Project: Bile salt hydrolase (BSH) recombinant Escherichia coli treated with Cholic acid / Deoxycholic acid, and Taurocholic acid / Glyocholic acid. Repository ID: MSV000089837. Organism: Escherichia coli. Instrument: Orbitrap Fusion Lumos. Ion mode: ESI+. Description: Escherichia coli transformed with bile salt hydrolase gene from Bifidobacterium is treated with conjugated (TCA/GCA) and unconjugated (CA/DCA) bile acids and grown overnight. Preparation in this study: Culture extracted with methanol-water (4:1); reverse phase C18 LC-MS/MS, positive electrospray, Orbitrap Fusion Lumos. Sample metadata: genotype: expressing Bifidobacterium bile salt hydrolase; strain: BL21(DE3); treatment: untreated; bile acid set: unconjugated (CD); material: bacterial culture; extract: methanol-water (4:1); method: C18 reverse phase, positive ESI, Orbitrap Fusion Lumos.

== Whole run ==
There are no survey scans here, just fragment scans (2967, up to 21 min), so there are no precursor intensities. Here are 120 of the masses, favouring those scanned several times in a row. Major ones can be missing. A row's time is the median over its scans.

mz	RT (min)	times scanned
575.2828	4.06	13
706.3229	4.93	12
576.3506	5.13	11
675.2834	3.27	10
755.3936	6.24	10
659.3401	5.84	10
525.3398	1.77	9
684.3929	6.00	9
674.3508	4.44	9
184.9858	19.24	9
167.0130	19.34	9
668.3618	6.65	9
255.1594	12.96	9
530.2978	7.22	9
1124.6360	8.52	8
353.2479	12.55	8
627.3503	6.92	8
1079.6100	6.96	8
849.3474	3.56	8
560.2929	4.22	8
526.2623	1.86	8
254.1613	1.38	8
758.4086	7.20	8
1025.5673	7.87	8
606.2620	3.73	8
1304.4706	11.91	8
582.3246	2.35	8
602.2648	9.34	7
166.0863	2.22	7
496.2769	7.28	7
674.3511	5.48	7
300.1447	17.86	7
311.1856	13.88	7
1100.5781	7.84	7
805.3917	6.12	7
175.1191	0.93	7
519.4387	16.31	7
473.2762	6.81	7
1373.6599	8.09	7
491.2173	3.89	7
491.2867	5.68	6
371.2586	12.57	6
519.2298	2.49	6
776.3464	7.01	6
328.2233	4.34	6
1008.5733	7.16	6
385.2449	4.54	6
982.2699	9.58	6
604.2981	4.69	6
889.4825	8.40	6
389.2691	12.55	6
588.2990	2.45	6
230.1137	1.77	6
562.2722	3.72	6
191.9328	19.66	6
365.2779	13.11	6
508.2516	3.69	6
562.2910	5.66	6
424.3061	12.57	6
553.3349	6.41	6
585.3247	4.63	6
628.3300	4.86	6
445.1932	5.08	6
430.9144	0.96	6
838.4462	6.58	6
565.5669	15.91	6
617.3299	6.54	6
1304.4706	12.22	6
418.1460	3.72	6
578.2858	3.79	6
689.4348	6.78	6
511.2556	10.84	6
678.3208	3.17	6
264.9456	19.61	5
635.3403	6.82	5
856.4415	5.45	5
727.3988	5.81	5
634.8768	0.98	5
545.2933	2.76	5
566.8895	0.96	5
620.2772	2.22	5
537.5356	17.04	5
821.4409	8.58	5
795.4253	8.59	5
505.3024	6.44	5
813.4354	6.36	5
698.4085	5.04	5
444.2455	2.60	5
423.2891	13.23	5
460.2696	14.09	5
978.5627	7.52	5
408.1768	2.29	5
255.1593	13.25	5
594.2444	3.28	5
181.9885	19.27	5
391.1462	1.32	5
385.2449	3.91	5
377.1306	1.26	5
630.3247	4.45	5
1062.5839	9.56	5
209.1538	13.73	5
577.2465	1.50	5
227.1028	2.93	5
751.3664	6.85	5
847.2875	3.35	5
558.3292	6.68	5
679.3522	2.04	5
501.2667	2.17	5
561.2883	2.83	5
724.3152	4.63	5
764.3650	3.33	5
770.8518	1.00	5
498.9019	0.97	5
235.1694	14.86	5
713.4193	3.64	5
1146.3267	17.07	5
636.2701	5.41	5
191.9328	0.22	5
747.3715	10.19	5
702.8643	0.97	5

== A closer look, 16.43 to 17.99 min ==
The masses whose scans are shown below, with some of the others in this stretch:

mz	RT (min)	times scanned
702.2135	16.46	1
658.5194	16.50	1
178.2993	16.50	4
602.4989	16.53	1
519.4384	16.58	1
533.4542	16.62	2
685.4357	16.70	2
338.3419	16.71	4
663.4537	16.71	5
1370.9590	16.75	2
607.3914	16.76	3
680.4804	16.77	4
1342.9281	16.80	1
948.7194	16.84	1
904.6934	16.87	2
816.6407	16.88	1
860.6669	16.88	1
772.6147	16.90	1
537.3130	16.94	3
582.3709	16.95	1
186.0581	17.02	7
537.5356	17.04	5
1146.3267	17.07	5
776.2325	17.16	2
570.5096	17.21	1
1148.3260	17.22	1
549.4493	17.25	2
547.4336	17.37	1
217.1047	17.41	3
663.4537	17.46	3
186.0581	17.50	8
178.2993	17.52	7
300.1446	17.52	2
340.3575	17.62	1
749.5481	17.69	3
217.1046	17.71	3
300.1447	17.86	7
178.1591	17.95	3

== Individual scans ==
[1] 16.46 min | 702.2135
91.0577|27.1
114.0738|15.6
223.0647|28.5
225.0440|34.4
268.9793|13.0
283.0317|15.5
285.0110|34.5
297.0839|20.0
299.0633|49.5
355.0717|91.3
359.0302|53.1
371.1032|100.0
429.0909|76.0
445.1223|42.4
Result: Reads as siloxane background ion.

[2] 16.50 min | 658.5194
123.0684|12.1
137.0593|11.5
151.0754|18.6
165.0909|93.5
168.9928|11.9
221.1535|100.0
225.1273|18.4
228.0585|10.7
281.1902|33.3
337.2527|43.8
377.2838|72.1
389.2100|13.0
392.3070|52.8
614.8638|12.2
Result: Ranked ion formulas (unconfirmed): C44H68NO3+, score 0.69. Assuming C44H68NO3+: assigned product ions: 389.2100 C26H29O3+, 377.2838 C27H37O+, 337.2527 C24H33O+, 281.1902 C20H25O+, 225.1273 C16H17O+, 221.1535 C14H21O2+, 165.0909 C10H13O2+, 151.0754 C9H11O2+, 137.0593 C8H9O2+. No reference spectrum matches.

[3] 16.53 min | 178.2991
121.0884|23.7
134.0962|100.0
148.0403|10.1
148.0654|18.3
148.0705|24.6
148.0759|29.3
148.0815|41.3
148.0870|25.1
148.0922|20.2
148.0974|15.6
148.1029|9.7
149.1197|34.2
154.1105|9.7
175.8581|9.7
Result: No confident formula. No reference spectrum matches.

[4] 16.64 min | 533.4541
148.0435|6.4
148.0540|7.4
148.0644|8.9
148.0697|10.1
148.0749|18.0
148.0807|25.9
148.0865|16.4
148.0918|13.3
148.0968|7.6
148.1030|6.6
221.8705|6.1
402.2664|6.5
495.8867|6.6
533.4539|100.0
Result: No confident formula. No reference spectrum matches.

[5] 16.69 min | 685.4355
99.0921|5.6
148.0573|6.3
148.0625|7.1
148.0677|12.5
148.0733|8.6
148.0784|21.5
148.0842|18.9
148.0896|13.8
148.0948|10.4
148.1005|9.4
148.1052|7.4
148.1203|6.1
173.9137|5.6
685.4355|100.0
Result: Tentative composition C42H63NaO4P+. This ion alone may not settle the call.

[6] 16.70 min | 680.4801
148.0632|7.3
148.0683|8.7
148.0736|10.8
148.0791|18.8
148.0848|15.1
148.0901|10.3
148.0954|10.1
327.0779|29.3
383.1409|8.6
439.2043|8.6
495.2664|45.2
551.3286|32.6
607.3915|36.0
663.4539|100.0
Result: [M+NH4]+ of C42H63O4P; best candidate, uncertain: Tris(2,4-di-tert-butylphenyl)phosphate, CC(C)(C)c1ccc(OP(=O)(Oc2ccc(C(C)(C)C)cc2C(C)(C)C)Oc2ccc(C(C)(C)C)cc2C(C)(C)C)c(C(C)(C)C)c1. Class: Organic phosphoric acids and derivatives.
Fragment ions:
327.0779 C18H16O4P+
383.1409 C22H24O4P+
495.2664 C30H40O4P+ (C12H27N lost)
551.3286 C34H48O4P+ (C8H19N lost)
607.3915 C38H56O4P+ (C4H11N lost)
663.4539 C42H64O4P+ (NH3 lost)
Chance of each structure for C42H63O4P [M+NH4]+:
Tris(2,4-di-tert-butylphenyl)phosphate, CC(C)(C)c1ccc(OP(=O)(Oc2ccc(C(C)(C)C)cc2C(C)(C)C)Oc2ccc(C(C)(C)C)cc2C(C)(C)C)c(C(C)(C)C)c1 (0.69)
tris(3,5-ditert-butylphenyl) phosphate, CC(C)(C)c1cc(OP(=O)(Oc2cc(C(C)(C)C)cc(C(C)(C)C)c2)Oc2cc(C(C)(C)C)cc(C(C)(C)C)c2)cc(C(C)(C)C)c1 (0.04)
something else (0.27)

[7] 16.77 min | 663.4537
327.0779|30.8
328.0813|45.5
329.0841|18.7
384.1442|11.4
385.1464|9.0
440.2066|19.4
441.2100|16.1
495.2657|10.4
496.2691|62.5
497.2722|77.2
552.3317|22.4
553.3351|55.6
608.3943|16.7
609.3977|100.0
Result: Likely formula C42H63O4P ([M+H]+, ion C42H64O4P+). Some main peaks are unassigned, so the spectrum may be mixed.

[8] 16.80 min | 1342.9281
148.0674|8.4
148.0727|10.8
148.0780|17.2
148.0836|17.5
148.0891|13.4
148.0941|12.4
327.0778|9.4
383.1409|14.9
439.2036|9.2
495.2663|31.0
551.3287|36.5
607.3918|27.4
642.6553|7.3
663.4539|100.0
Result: Appears at about the same time as scan 6, and the two masses fit one molecule, C42H63O4P, as [M+NH4]+ there and [2M+NH4]+ here. The ion is then C84H130NO8P2+.

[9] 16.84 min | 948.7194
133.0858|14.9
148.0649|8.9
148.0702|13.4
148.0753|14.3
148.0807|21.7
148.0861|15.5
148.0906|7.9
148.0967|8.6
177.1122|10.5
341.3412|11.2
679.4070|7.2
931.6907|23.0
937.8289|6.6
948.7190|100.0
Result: Precursor loses NH3 to 931.6907. Fragments with one fitting formula: 133.0858 C6H13O3+. Commonly read as 133.0858 (polyethylene glycol unit), though other structures fit. No confident formula. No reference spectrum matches.

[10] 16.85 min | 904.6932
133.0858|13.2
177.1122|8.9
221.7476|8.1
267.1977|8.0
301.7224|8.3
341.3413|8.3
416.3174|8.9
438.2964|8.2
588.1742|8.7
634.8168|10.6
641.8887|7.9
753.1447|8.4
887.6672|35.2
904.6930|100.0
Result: Tentative composition C46H98NO15+. The call may need more than this one scan.

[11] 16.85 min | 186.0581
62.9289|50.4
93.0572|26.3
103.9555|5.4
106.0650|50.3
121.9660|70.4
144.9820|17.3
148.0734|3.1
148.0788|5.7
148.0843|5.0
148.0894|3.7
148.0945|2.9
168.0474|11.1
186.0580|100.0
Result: Reads as metal adduct ion.

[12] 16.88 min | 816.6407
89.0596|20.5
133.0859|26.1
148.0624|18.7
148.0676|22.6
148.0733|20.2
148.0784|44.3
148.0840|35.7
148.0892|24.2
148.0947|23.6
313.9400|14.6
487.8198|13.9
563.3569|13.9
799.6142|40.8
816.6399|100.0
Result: Tentative composition C42H90NO13+. A better scan would help confirm this. Some main peaks are unassigned, so the spectrum may be mixed.

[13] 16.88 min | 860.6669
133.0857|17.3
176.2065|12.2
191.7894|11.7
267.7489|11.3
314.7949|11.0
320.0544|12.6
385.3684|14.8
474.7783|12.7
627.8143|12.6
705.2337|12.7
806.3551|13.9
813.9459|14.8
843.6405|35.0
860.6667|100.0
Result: Precursor loses NH3 to 843.6405. Fragments with one fitting formula: 133.0857 C6H13O3+. Commonly read as 133.0857 (polyethylene glycol unit), though other structures fit. No confident formula. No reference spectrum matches.

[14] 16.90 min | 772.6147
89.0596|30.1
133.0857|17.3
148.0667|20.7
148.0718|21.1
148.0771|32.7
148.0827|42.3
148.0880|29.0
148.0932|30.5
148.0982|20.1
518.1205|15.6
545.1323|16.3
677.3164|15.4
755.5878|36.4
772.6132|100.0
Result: Precursor loses NH3 to 755.5878. Fragments with one fitting formula: 133.0857 C6H13O3+, 89.0596 C4H9O2+. Commonly read as 133.0857 (polyethylene glycol unit), 89.0596 (polyethylene glycol unit), though other structures fit. No confident formula. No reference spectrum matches.

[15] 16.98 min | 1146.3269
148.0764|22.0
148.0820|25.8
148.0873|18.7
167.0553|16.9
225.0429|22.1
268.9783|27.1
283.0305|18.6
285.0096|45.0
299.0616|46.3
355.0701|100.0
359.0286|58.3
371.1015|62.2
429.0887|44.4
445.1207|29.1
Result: Reads as siloxane background ion. A better scan would help confirm this.

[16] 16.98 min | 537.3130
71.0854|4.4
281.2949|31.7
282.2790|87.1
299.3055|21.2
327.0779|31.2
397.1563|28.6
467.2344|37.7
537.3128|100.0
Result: Tentative composition C33H46O4P+.

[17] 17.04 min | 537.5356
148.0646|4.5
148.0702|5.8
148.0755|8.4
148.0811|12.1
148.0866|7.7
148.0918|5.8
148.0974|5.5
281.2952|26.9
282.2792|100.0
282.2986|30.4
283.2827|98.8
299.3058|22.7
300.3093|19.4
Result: Likely formula C34H68N2O2 ([M+H]+, ion C34H69N2O2+). Some main peaks are unassigned, so the spectrum may be mixed.

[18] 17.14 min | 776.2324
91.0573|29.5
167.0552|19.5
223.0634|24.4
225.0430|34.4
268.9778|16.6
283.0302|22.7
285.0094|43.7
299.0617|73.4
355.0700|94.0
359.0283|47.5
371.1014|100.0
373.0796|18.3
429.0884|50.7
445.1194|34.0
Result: Reads as siloxane background ion.

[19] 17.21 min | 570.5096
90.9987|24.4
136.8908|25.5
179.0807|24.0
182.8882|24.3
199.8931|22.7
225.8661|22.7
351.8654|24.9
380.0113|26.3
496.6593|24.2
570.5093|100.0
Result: Reads as inorganic or metal-containing ion.

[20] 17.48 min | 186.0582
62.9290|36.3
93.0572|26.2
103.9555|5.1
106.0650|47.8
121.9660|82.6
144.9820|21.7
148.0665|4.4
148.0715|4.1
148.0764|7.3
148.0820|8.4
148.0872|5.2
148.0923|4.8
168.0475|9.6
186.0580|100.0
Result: Reads as metal adduct ion.

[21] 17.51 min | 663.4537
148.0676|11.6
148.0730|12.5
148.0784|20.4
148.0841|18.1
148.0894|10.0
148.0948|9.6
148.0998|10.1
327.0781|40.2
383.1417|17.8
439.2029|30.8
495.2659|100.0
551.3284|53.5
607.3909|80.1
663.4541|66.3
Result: [M+H]+ of C42H63O4P; a weak lead is Tris(2,4-di-tert-butylphenyl)phosphate, CC(C)(C)c1ccc(OP(=O)(Oc2ccc(C(C)(C)C)cc2C(C)(C)C)Oc2ccc(C(C)(C)C)cc2C(C)(C)C)c(C(C)(C)C)c1 or something close to it. Class: Organic phosphoric acids and derivatives.
Fragment ions:
327.0781 C18H16O4P+
439.2029 C26H32O4P+
495.2659 C30H40O4P+ (C12H24 lost)
551.3284 C34H48O4P+ (C8H16 lost)
607.3909 C38H56O4P+ (C4H8 lost)
663.4541 precursor
Chance of each structure for C42H63O4P [M+H]+:
Tris(2,4-di-tert-butylphenyl)phosphate, CC(C)(C)c1ccc(OP(=O)(Oc2ccc(C(C)(C)C)cc2C(C)(C)C)Oc2ccc(C(C)(C)C)cc2C(C)(C)C)c(C(C)(C)C)c1 (0.29)
tris(3,5-ditert-butylphenyl) phosphate, CC(C)(C)c1cc(OP(=O)(Oc2cc(C(C)(C)C)cc(C(C)(C)C)c2)Oc2cc(C(C)(C)C)cc(C(C)(C)C)c2)cc(C(C)(C)C)c1 (0.08)
tris(2,5-ditert-butylphenyl) phosphate, CC(C)(C)c1ccc(C(C)(C)C)c(OP(=O)(Oc2cc(C(C)(C)C)ccc2C(C)(C)C)Oc2cc(C(C)(C)C)ccc2C(C)(C)C)c1 (0.06)
tris[2-(2,4,4-trimethylpentan-2-yl)phenyl] phosphate, CC(C)(C)CC(C)(C)c1ccccc1OP(=O)(Oc1ccccc1C(C)(C)CC(C)(C)C)Oc1ccccc1C(C)(C)CC(C)(C)C (0.04)
something else (0.53)

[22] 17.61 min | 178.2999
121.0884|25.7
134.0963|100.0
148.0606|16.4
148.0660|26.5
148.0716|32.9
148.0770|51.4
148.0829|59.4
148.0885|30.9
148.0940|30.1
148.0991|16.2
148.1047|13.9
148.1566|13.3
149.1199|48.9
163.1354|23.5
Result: No confident formula. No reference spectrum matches.

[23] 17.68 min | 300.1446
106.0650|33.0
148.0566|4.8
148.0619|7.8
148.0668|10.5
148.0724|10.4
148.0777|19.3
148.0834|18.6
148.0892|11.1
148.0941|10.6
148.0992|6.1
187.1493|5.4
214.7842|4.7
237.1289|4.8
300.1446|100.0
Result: Fragments with one fitting formula: 106.0650 C7H8N+. No confident formula. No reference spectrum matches.

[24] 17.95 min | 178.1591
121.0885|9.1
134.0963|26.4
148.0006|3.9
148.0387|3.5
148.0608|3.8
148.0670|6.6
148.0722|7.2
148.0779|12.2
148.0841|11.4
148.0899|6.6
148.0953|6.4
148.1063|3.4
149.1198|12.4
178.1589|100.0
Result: Likely formula C12H19N ([M+H]+, ion C12H20N+).

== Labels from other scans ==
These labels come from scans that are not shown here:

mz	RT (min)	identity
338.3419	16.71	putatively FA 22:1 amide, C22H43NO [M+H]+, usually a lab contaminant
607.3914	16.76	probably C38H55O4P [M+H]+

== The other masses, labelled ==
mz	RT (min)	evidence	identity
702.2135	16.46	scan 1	probably a siloxane background ion
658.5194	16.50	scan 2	unknown
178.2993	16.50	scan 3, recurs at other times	unknown (perhaps background, or a peak's tail)
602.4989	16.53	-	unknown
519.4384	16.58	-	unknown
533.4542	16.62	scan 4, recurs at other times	unknown (perhaps background, or a peak's tail)
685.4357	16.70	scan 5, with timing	probably [M+Na]+ of the molecule that gives 680.4804 (tentatively Tris(2,4-di-tert-butylphenyl)phosphate), usually a lab contaminant
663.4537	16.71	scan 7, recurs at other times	probably C42H63O4P [M+H]+ (the spectrum may be mixed) (perhaps background, or a peak's tail)
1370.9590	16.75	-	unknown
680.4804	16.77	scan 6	tentatively Tris(2,4-di-tert-butylphenyl)phosphate, C42H63O4P [M+NH4]+, usually a lab contaminant
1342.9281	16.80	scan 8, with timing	probably [2M+NH4]+ of the molecule that gives 680.4804 (tentatively Tris(2,4-di-tert-butylphenyl)phosphate), usually a lab contaminant
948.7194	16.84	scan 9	unknown
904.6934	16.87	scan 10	tentatively C46H98NO15+
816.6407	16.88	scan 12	tentatively C42H90NO13+ (the spectrum may be mixed)
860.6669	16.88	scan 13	unknown
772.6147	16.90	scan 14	unknown
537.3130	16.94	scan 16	tentatively C33H46O4P+
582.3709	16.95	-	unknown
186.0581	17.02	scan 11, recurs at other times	probably a metal adduct ion (perhaps background, or a peak's tail)
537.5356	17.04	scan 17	probably C34H68N2O2 [M+H]+ (the spectrum may be mixed)
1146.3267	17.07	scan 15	probably a siloxane background ion
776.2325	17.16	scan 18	probably a siloxane background ion
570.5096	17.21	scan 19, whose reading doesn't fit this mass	unknown
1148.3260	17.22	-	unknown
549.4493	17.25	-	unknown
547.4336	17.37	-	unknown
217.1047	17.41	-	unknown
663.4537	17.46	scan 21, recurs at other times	tentatively Tris(2,4-di-tert-butylphenyl)phosphate or an isomer, C42H63O4P [M+H]+, usually a lab contaminant (perhaps background, or a peak's tail)
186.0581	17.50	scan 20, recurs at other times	probably a metal adduct ion (perhaps background, or a peak's tail)
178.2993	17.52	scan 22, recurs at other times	unknown (perhaps background, or a peak's tail)
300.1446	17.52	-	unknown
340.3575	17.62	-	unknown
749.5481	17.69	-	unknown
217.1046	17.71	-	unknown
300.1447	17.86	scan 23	unknown
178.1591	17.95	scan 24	probably C12H19N [M+H]+

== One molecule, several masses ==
- At 16.77 min, 3 masses probably come from one molecule, tentatively Tris(2,4-di-tert-butylphenyl)phosphate (C42H63O4P), usually a lab contaminant: 680.4804 [M+NH4]+, 685.4357 [M+Na]+ and 1342.9281 [2M+NH4]+.